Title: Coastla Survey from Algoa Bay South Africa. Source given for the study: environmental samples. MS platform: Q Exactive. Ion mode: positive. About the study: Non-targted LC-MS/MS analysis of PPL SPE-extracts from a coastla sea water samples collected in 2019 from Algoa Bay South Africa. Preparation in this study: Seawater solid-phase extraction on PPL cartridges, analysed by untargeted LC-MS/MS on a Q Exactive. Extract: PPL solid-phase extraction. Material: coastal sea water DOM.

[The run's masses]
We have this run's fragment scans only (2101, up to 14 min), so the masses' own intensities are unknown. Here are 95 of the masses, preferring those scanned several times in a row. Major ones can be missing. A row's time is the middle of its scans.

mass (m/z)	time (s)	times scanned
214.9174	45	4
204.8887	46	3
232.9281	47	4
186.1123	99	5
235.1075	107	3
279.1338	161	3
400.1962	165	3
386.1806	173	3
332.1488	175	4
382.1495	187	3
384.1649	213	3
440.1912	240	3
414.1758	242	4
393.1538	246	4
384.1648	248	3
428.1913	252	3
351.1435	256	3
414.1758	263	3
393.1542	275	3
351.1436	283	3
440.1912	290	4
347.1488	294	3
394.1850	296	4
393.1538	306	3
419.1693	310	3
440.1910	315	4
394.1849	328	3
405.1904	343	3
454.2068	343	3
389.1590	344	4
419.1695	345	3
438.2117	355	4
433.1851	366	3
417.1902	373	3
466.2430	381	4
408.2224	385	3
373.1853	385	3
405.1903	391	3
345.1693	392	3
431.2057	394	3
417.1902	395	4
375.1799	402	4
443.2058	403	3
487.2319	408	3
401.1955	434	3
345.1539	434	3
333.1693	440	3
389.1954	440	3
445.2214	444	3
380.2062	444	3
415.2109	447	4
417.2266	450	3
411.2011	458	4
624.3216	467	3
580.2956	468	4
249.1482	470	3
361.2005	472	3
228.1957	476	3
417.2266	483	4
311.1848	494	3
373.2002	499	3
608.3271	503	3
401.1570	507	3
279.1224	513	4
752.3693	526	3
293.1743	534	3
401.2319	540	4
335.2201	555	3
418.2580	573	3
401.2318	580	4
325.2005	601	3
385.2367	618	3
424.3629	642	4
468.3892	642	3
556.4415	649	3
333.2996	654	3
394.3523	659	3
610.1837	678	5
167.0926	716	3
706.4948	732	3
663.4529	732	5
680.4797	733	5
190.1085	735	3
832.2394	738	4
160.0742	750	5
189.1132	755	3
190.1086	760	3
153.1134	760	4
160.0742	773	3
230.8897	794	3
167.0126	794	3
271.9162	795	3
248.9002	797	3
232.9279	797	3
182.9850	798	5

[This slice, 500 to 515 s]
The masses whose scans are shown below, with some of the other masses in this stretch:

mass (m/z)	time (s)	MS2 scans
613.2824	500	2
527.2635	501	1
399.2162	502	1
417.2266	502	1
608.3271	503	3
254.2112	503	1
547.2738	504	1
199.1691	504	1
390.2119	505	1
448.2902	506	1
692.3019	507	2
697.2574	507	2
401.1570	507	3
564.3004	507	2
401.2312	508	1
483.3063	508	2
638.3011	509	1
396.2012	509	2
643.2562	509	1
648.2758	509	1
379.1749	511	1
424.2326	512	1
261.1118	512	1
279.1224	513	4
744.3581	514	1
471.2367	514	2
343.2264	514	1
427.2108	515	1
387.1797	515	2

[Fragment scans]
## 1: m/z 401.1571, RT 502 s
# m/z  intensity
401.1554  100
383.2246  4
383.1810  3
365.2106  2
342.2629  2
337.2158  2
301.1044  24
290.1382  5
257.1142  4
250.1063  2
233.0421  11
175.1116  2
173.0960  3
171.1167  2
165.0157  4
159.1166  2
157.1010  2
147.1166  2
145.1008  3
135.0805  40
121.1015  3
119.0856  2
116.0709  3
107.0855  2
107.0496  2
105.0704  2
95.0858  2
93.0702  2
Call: Ion C20H26NaO7+, likely [M+Na]+ of C20H26O7; structure open.
Assigned peaks: 401.1554: C20H26NaO7+ (precursor) | 301.1044: C15H18NaO5+ loss of C5H8O2 | 233.0421: C10H10NaO5+ loss of C10H16O2 | 175.1116: C12H15O+ | 173.0960: C12H13O+ | 171.1167: C13H15+ | 165.0157: C6H6NaO4+ | 159.1166: C12H15+ | 157.1010: C12H13+ | 147.1166: C11H15+ | 145.1008: C11H13+ | 135.0805: C9H11O+ | 121.1015: C9H13+ | 119.0856: C9H11+ | 107.0855: C8H11+ | 107.0496: C7H7O+ | 105.0704: C8H9+ | 95.0858: C7H11+ | 93.0702: C7H9+

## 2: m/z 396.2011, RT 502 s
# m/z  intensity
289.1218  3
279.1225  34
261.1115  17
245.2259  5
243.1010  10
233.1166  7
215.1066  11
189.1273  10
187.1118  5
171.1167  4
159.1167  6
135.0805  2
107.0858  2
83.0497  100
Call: Ion C20H30NO7+, likely [M+NH4]+ of C20H26O7; structure open.
Assigned peaks: 279.1225: C15H19O5+ loss of C5H11NO2 | 245.2259: C18H29+ loss of C2HNO7 | 215.1066: C14H15O2+ loss of C6H15NO5 | 189.1273: C13H17O+ | 187.1118: C13H15O+ | 171.1167: C13H15+ | 159.1167: C12H15+ | 83.0497: C5H7O+

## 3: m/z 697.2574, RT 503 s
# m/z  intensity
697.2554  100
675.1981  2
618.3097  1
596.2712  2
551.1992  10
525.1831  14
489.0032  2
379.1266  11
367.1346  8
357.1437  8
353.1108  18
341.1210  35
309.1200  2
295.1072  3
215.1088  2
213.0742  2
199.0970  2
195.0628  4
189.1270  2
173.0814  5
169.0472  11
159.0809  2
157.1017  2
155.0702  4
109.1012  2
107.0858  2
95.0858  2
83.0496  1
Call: Small ions: 173.0814 C8H13O4+, 155.0702 C8H11O3+, 107.0858 C8H11+, 95.0858 C7H11+. Formula: undetermined. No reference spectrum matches.

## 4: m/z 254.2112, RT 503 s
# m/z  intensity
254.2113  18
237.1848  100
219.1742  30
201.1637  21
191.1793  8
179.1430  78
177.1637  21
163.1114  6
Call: Ion formula C15H28NO2+; adduct and structure open.
Assigned peaks: 254.2113: C15H28NO2+ (precursor) | 237.1848: C15H25O2+ loss of NH3 | 219.1742: C15H23O+ loss of H2O + NH3 | 201.1637: C15H21+ loss of 2 H2O + NH3 | 191.1793: C14H23+ loss of CH5NO2 | 179.1430: C12H19O+ loss of C3H9NO | 177.1637: C13H21+ loss of C2H7NO2

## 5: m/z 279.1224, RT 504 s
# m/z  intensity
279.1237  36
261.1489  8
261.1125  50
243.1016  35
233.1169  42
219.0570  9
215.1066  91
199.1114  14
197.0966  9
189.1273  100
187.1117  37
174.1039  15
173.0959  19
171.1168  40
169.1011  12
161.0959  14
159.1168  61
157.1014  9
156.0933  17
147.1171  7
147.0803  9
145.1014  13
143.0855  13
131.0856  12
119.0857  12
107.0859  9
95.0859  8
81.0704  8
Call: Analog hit: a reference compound | CC1C(=O)OC2C1CCC1(C)C(=O)C(=O)C(O)C(C)C21 | [M+H]+ | delta -2.0157 | -H2. Likely C15H18O5, observed as [M+H]+. The scaffold is a hypothesis.
Assigned peaks: 279.1237: C15H19O5+ (precursor) | 261.1125: C15H17O4+ loss of H2O | 243.1016: C15H15O3+ loss of 2 H2O | 233.1169: C14H17O3+ loss of CH2O2 | 215.1066: C14H15O2+ loss of CH2O2 + H2O | 199.1114: C14H15O+ loss of CH4O4 | 197.0966: C14H13O+ | 189.1273: C13H17O+ loss of C2H2O4 | 187.1117: C13H15O+ loss of C2H4O4 | 174.1039: C12H14O+• | 173.0959: C12H13O+ loss of C3H6O4 | 171.1168: C13H15+ loss of C2H4O5 | 169.1011: C13H13+ loss of C2H6O5 | 161.0959: C11H13O+ loss of C4H6O4 | 159.1168: C12H15+ loss of C3H4O5 | 157.1014: C12H13+ loss of C3H6O5 | 156.0933: C12H12+• | 147.1171: C11H15+ loss of C4H4O5 | 147.0803: C10H11O+ loss of C5H8O4 | 145.1014: C11H13+ loss of C4H6O5 | 143.0855: C11H11+ loss of C4H8O5 | 131.0856: C10H11+ loss of C5H8O5 | 119.0857: C9H11+ loss of C6H8O5 | 107.0859: C8H11+ loss of C7H8O5

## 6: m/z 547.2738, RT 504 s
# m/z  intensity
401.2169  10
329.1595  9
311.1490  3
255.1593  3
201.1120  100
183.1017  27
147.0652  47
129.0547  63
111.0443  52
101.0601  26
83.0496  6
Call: Ion C26H43O12+, likely [M+H]+ of C26H42O12; structure open.
Possible structures for C26H42O12 [M+H]+ (probability): O=C(O)CCCCC(=O)OCCCCOC(=O)CCCCC(=O)OCCCCOC(=O)CCCCC(=O)O (in silico), p=0.16 | none of these, p=0.84
Assigned peaks: 401.2169: C20H33O8+ loss of C6H10O4 | 329.1595: C16H25O7+ | 201.1120: C10H17O4+ | 183.1017: C10H15O3+ | 147.0652: C6H11O4+ | 129.0547: C6H9O3+ | 111.0443: C6H7O2+ | 101.0601: C5H9O2+ | 83.0496: C5H7O+

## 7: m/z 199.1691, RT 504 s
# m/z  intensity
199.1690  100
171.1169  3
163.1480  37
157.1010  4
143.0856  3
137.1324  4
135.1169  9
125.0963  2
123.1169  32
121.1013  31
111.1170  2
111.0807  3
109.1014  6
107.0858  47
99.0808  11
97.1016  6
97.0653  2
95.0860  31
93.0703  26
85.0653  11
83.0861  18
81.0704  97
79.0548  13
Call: Ion formula C12H23O2+; adduct and structure open. Possibly formed in the source.
Assigned peaks: 199.1690: C12H23O2+ (precursor) | 163.1480: C12H19+ loss of 2 H2O | 137.1324: C10H17+ loss of C2H6O2 | 135.1169: C10H15+ | 123.1169: C9H15+ loss of C3H8O2 | 121.1013: C9H13+ | 109.1014: C8H13+ loss of C4H10O2 | 107.0858: C8H11+ | 99.0808: C6H11O+ loss of C6H12O | 97.1016: C7H13+ loss of C5H10O2 | 95.0860: C7H11+ loss of C5H12O2 | 93.0703: C7H9+ | 85.0653: C5H9O+ loss of C7H14O | 83.0861: C6H11+ loss of C6H12O2 | 81.0704: C6H9+ loss of C6H14O2 | 79.0548: C6H7+

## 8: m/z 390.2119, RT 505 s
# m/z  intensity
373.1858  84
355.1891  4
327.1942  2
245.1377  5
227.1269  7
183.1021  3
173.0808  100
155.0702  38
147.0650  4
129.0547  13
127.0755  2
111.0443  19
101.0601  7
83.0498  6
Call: Ion C18H32NO8+, likely [M+NH4]+ of C18H28O8; structure open. Likely class: Carboxylic acids and derivatives.
Possible structures for C18H28O8 [M+NH4]+ (probability): O=C1CCCCC(=O)OCCOC(=O)CCCCC(=O)OCCCCO1 (in silico), p=0.11 | none of these, p=0.89
Assigned peaks: 373.1858: C18H29O8+ loss of NH3 | 173.0808: C8H13O4+ | 155.0702: C8H11O3+ | 147.0650: C6H11O4+ | 129.0547: C6H9O3+ | 111.0443: C6H7O2+ | 101.0601: C5H9O2+ | 83.0498: C5H7O+

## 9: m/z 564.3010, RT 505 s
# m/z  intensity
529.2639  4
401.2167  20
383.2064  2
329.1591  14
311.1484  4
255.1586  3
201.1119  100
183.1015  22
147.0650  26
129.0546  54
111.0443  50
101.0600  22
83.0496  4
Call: Elutes with scan 6, and the two masses fit one molecule, C26H42O12, as [M+H]+ there and [M+NH4]+ here. So this ion is probably C26H46NO12+.
Possible structures for C26H42O12 [M+NH4]+ (probability): O=C(O)CCCCC(=O)OCCCCOC(=O)CCCCC(=O)OCCCCOC(=O)CCCCC(=O)O (in silico), p=0.18 | none of these, p=0.82
Assigned peaks: 401.2167: C20H33O8+ loss of C6H13NO4 | 329.1591: C16H25O7+ | 201.1119: C10H17O4+ | 183.1015: C10H15O3+ | 147.0650: C6H11O4+ | 129.0546: C6H9O3+ | 111.0443: C6H7O2+ | 101.0600: C5H9O2+ | 83.0496: C5H7O+

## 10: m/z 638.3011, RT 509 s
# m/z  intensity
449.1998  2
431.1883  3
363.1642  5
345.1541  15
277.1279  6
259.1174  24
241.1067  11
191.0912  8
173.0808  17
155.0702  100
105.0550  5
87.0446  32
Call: [M+NH4]+ of C28H44O15, probably CC(O)CC(=O)OC(C)CC(=O)OC(C)CC(=O)OC(C)CC(=O)OC(C)CC(=O)OC(C)CC(=O)OC(C)CC(=O)O. Likely class: Carboxylic acids and derivatives.
Possible structures for C28H44O15 [M+NH4]+ (probability): CC(O)CC(=O)OC(C)CC(=O)OC(C)CC(=O)OC(C)CC(=O)OC(C)CC(=O)OC(C)CC(=O)OC(C)CC(=O)O, p=0.75 | none of these, p=0.25
Assigned peaks: 345.1541: C16H25O8+ | 277.1279: C12H21O7+ | 259.1174: C12H19O6+ | 241.1067: C12H17O5+ | 191.0912: C8H15O5+ | 173.0808: C8H13O4+ | 155.0702: C8H11O3+ | 105.0550: C4H9O3+ | 87.0446: C4H7O2+

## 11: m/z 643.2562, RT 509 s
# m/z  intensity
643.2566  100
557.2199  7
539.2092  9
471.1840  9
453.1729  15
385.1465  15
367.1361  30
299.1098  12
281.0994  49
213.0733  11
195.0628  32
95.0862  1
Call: Comes out with scan 10, and the two masses fit one molecule, C28H44O15, as [M+NH4]+ there and [M+Na]+ here. [M+Na]+ of C28H44O15, probably CC(O)CC(=O)OC(C)CC(=O)OC(C)CC(=O)OC(C)CC(=O)OC(C)CC(=O)OC(C)CC(=O)OC(C)CC(=O)O. Likely class: Carboxylic acids and derivatives.
Possible structures for C28H44O15 [M+Na]+ (probability): CC(O)CC(=O)OC(C)CC(=O)OC(C)CC(=O)OC(C)CC(=O)OC(C)CC(=O)OC(C)CC(=O)OC(C)CC(=O)O, p=0.80 | none of these, p=0.20
Assigned peaks: 643.2566: C28H44NaO15+ (precursor) | 557.2199: C24H38NaO13+ loss of C4H6O2 | 471.1840: C20H32NaO11+ loss of C8H12O4 | 453.1729: C20H30NaO10+ loss of C8H14O5 | 385.1465: C16H26NaO9+ | 367.1361: C16H24NaO8+ | 299.1098: C12H20NaO7+ | 281.0994: C12H18NaO6+ | 213.0733: C8H14NaO5+ | 195.0628: C8H12NaO4+

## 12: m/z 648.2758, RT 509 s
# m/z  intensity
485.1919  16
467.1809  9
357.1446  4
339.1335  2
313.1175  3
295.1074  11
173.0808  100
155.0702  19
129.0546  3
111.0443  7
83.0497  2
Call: Best ion formula, uncertain: C31H42N3O12+.
Assigned peaks: 485.1919: C25H29N2O8+ loss of C6H13NO4 | 467.1809: C25H27N2O7+ loss of C6H15NO5 | 357.1446: C19H21N2O5+ | 295.1074: C17H15N2O3+ | 173.0808: C8H13O4+ | 155.0702: C8H11O3+ | 111.0443: C6H7O2+

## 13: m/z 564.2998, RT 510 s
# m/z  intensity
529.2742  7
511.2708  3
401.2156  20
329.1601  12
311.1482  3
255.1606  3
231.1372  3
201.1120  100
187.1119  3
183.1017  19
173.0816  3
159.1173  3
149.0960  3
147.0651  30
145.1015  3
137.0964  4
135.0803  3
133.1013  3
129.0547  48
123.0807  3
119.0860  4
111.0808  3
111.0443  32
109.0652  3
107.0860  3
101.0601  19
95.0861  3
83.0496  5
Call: Comes out with scan 6, and the two masses fit one molecule, C26H42O12, as [M+H]+ there and [M+NH4]+ here. So this ion is probably C26H46NO12+.
Possible structures for C26H42O12 [M+NH4]+ (probability): O=C(O)CCCCC(=O)OCCCCOC(=O)CCCCC(=O)OCCCCOC(=O)CCCCC(=O)O (in silico), p=0.18 | none of these, p=0.82
Assigned peaks: 329.1601: C16H25O7+ | 201.1120: C10H17O4+ | 183.1017: C10H15O3+ | 147.0651: C6H11O4+ | 129.0547: C6H9O3+ | 119.0860: C9H11+ | 111.0443: C6H7O2+ | 101.0601: C5H9O2+ | 83.0496: C5H7O+

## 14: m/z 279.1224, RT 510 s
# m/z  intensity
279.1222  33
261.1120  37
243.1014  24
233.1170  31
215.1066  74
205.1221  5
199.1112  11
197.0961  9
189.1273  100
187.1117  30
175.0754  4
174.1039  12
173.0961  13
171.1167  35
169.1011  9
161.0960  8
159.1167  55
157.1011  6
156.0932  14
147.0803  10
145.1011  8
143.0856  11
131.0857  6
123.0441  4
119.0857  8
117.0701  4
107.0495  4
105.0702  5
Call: Level 3: related to the [M+H]+ ion of a known compound, CC1C(=O)OC2C1CCC1(C)C(=O)C(=O)C(O)C(C)C21, with -H2 (-2.0157 Da). Ion C15H19O5+, neutral C15H18O5. Suggests two fewer hydrogens (one more ring or double bond). The link is tentative.
Assigned peaks: 279.1222: C15H19O5+ (precursor) | 261.1120: C15H17O4+ loss of H2O | 243.1014: C15H15O3+ loss of 2 H2O | 233.1170: C14H17O3+ loss of CH2O2 | 215.1066: C14H15O2+ loss of CH2O2 + H2O | 205.1221: C13H17O2+ loss of C2H2O3 | 199.1112: C14H15O+ loss of CH4O4 | 197.0961: C14H13O+ | 189.1273: C13H17O+ loss of C2H2O4 | 187.1117: C13H15O+ loss of C2H4O4 | 175.0754: C11H11O2+ loss of C4H8O3 | 174.1039: C12H14O+• | 173.0961: C12H13O+ loss of C3H6O4 | 171.1167: C13H15+ loss of C2H4O5 | 169.1011: C13H13+ loss of C2H6O5 | 161.0960: C11H13O+ loss of C4H6O4 | 159.1167: C12H15+ loss of C3H4O5 | 157.1011: C12H13+ loss of C3H6O5 | 156.0932: C12H12+• | 147.0803: C10H11O+ loss of C5H8O4 | 145.1011: C11H13+ loss of C4H6O5 | 143.0856: C11H11+ loss of C4H8O5 | 131.0857: C10H11+ loss of C5H8O5 | 123.0441: C7H7O2+ loss of C8H12O3 | 119.0857: C9H11+ loss of C6H8O5 | 117.0701: C9H9+ loss of C6H10O5 | 107.0495: C7H7O+ loss of C8H12O4 | 105.0702: C8H9+ loss of C7H10O5

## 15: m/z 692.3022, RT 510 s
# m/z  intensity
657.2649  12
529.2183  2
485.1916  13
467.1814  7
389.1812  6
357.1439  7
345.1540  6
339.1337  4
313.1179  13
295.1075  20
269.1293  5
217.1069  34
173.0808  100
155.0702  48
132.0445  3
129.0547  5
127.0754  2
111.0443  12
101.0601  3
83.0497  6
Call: Small ions: 155.0702 C8H11O3+, 111.0443 C6H7O2+, 83.0497 C5H7O+. Formula: undetermined. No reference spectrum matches.

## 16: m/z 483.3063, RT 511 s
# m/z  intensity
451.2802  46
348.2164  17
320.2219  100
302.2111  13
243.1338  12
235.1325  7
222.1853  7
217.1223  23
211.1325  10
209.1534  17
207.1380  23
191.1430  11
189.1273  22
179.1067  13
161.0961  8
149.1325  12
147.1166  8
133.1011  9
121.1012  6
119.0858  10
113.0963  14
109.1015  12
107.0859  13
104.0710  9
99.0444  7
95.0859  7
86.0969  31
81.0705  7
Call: Neutral losses: CH4O to 451.2802. Small ions: 161.0961 C11H13O+, 149.1325 C11H17+, 147.1166 C11H15+, 133.1011 C10H13+, 121.1012 C9H13+, 119.0858 C9H11+, 113.0963 C7H13O+, 109.1015 C8H13+, 107.0859 C8H11+, 104.0710 C4H10NO2+, 99.0444 C5H7O2+, 95.0859 C7H11+, 86.0969 C5H12N+, 81.0705 C6H9+. Formula candidates: C25H43N2O7+, score 0.47. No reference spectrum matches.

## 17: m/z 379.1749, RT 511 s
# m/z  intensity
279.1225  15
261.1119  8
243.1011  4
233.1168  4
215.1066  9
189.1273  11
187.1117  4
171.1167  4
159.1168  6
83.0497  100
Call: Ion C20H27O7+, likely [M+H]+ of C20H26O7; structure open.
Assigned peaks: 279.1225: C15H19O5+ loss of C5H8O2 | 261.1119: C15H17O4+ loss of C5H10O3 | 233.1168: C14H17O3+ loss of C6H10O4 | 215.1066: C14H15O2+ loss of C6H12O5 | 189.1273: C13H17O+ loss of C7H10O6 | 171.1167: C13H15+ | 159.1168: C12H15+ | 83.0497: C5H7O+

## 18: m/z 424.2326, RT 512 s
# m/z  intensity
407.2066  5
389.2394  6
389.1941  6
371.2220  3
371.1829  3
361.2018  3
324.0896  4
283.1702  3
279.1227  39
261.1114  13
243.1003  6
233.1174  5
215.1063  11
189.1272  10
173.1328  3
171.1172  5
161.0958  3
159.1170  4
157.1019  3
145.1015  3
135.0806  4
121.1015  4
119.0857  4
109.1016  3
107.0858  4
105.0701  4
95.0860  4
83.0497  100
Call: Ion C22H34NO7+, likely [M+NH4]+ of C22H30O7; structure open.
Assigned peaks: 407.2066: C22H31O7+ loss of NH3 | 279.1227: C15H19O5+ loss of C7H15NO2 | 233.1174: C14H17O3+ loss of C8H17NO4 | 215.1063: C14H15O2+ | 189.1272: C13H17O+ | 171.1172: C13H15+ | 159.1170: C12H15+ | 119.0857: C9H11+ | 83.0497: C5H7O+

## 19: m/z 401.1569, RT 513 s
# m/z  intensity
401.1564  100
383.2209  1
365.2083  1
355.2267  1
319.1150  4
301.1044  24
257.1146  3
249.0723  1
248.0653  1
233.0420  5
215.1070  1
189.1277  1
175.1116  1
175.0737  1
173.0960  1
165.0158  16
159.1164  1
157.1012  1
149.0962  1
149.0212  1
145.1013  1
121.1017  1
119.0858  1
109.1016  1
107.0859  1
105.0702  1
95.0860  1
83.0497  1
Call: Ion C20H26NaO7+, likely [M+Na]+ of C20H26O7; structure open.
Possible structures for C20H26O7 [M+Na]+ (probability): CC=C(C)C(=O)OC(C1=C(C)C(=O)OC1O)C1(C)C(C)CCC2OC21C=O, p=0.20 | CC(C)=CC(=O)OC(C1=C(C)C(=O)OC1O)C1(C)C(C)CCC2OC21C=O, p=0.16 | CC(C)=CC(=O)OC(C1=C(C)C(=O)OC1O)C1(C)C(C(=O)O)=CCCC1C, p=0.08 | CC=C(C)C(=O)OC(C1=C(C)C(=O)OC1O)C1(C)C(=CO)C(=O)CCC1C, p=0.07 | CC(C)=CC(=O)OC(C1=C(C)C(=O)OC1O)C1(C)C(=CO)C(=O)CCC1C, p=0.06 | none of these, p=0.43
Assigned peaks: 401.1564: C20H26NaO7+ (precursor) | 319.1150: C15H20NaO6+ loss of C5H6O | 301.1044: C15H18NaO5+ loss of C5H8O2 | 257.1146: C14H18NaO3+ loss of C6H8O4 | 233.0420: C10H10NaO5+ loss of C10H16O2 | 165.0158: C6H6NaO4+

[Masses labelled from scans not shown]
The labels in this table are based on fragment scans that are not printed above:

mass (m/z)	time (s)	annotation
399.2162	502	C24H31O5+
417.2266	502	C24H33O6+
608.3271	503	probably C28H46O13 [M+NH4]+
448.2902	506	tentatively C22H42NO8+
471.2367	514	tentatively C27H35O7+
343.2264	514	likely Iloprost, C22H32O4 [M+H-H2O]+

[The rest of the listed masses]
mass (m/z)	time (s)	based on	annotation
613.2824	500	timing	probably [M+Na]+ of the molecule that gives 608.3271 (C28H46O13)
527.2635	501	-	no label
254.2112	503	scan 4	C15H28NO2+
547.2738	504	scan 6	probably C26H42O12 [M+H]+
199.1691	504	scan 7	C12H23O2+
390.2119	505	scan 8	probably C18H28O8 [M+NH4]+
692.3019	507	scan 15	no label
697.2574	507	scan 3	no label
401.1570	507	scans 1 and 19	probably C20H26O7 [M+Na]+
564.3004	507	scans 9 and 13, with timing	probably [M+NH4]+ of the molecule that gives 547.2738 (C26H42O12)
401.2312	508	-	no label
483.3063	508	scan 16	no label
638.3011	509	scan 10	likely CC(O)CC(=O)OC(C)CC(=O)OC(C)CC(=O)OC(C)CC(=O)OC(C)CC(=O)OC(C)CC(=O)OC(C)CC(=O)O, C28H44O15 [M+NH4]+, usually a lab contaminant
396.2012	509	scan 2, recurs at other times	probably C20H26O7 [M+NH4]+ (perhaps background, or a peak's tail)
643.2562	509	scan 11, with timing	probably [M+Na]+ of the molecule that gives 638.3011 (C28H44O15), usually a lab contaminant
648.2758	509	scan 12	tentatively C31H42N3O12+
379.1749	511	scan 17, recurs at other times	probably C20H26O7 [M+H]+ (perhaps background, or a peak's tail)
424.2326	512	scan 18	probably C22H30O7 [M+NH4]+
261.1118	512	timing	probably [M+H-H2O]+ of the molecule that gives 279.1224 (C15H18O5)
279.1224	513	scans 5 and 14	probably C15H18O5 [M+H]+
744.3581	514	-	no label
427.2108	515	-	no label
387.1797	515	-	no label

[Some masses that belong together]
- At 503 s, 2 masses probably come from one molecule, C28H46O13: 608.3271 [M+NH4]+ and 613.2824 [M+Na]+.
- At 504 s, 2 masses probably come from one molecule, C26H42O12: 547.2738 [M+H]+ and 564.3004 [M+NH4]+.
- At 509 s, 2 masses probably come from one molecule, likely CC(O)CC(=O)OC(C)CC(=O)OC(C)CC(=O)OC(C)CC(=O)OC(C)CC(=O)OC(C)CC(=O)OC(C)CC(=O)O (C28H44O15), usually a lab contaminant: 638.3011 [M+NH4]+ and 643.2562 [M+Na]+.
- At 513 s, 2 masses probably come from one molecule, C15H18O5: 279.1224 [M+H]+ and 261.1118 [M+H-H2O]+.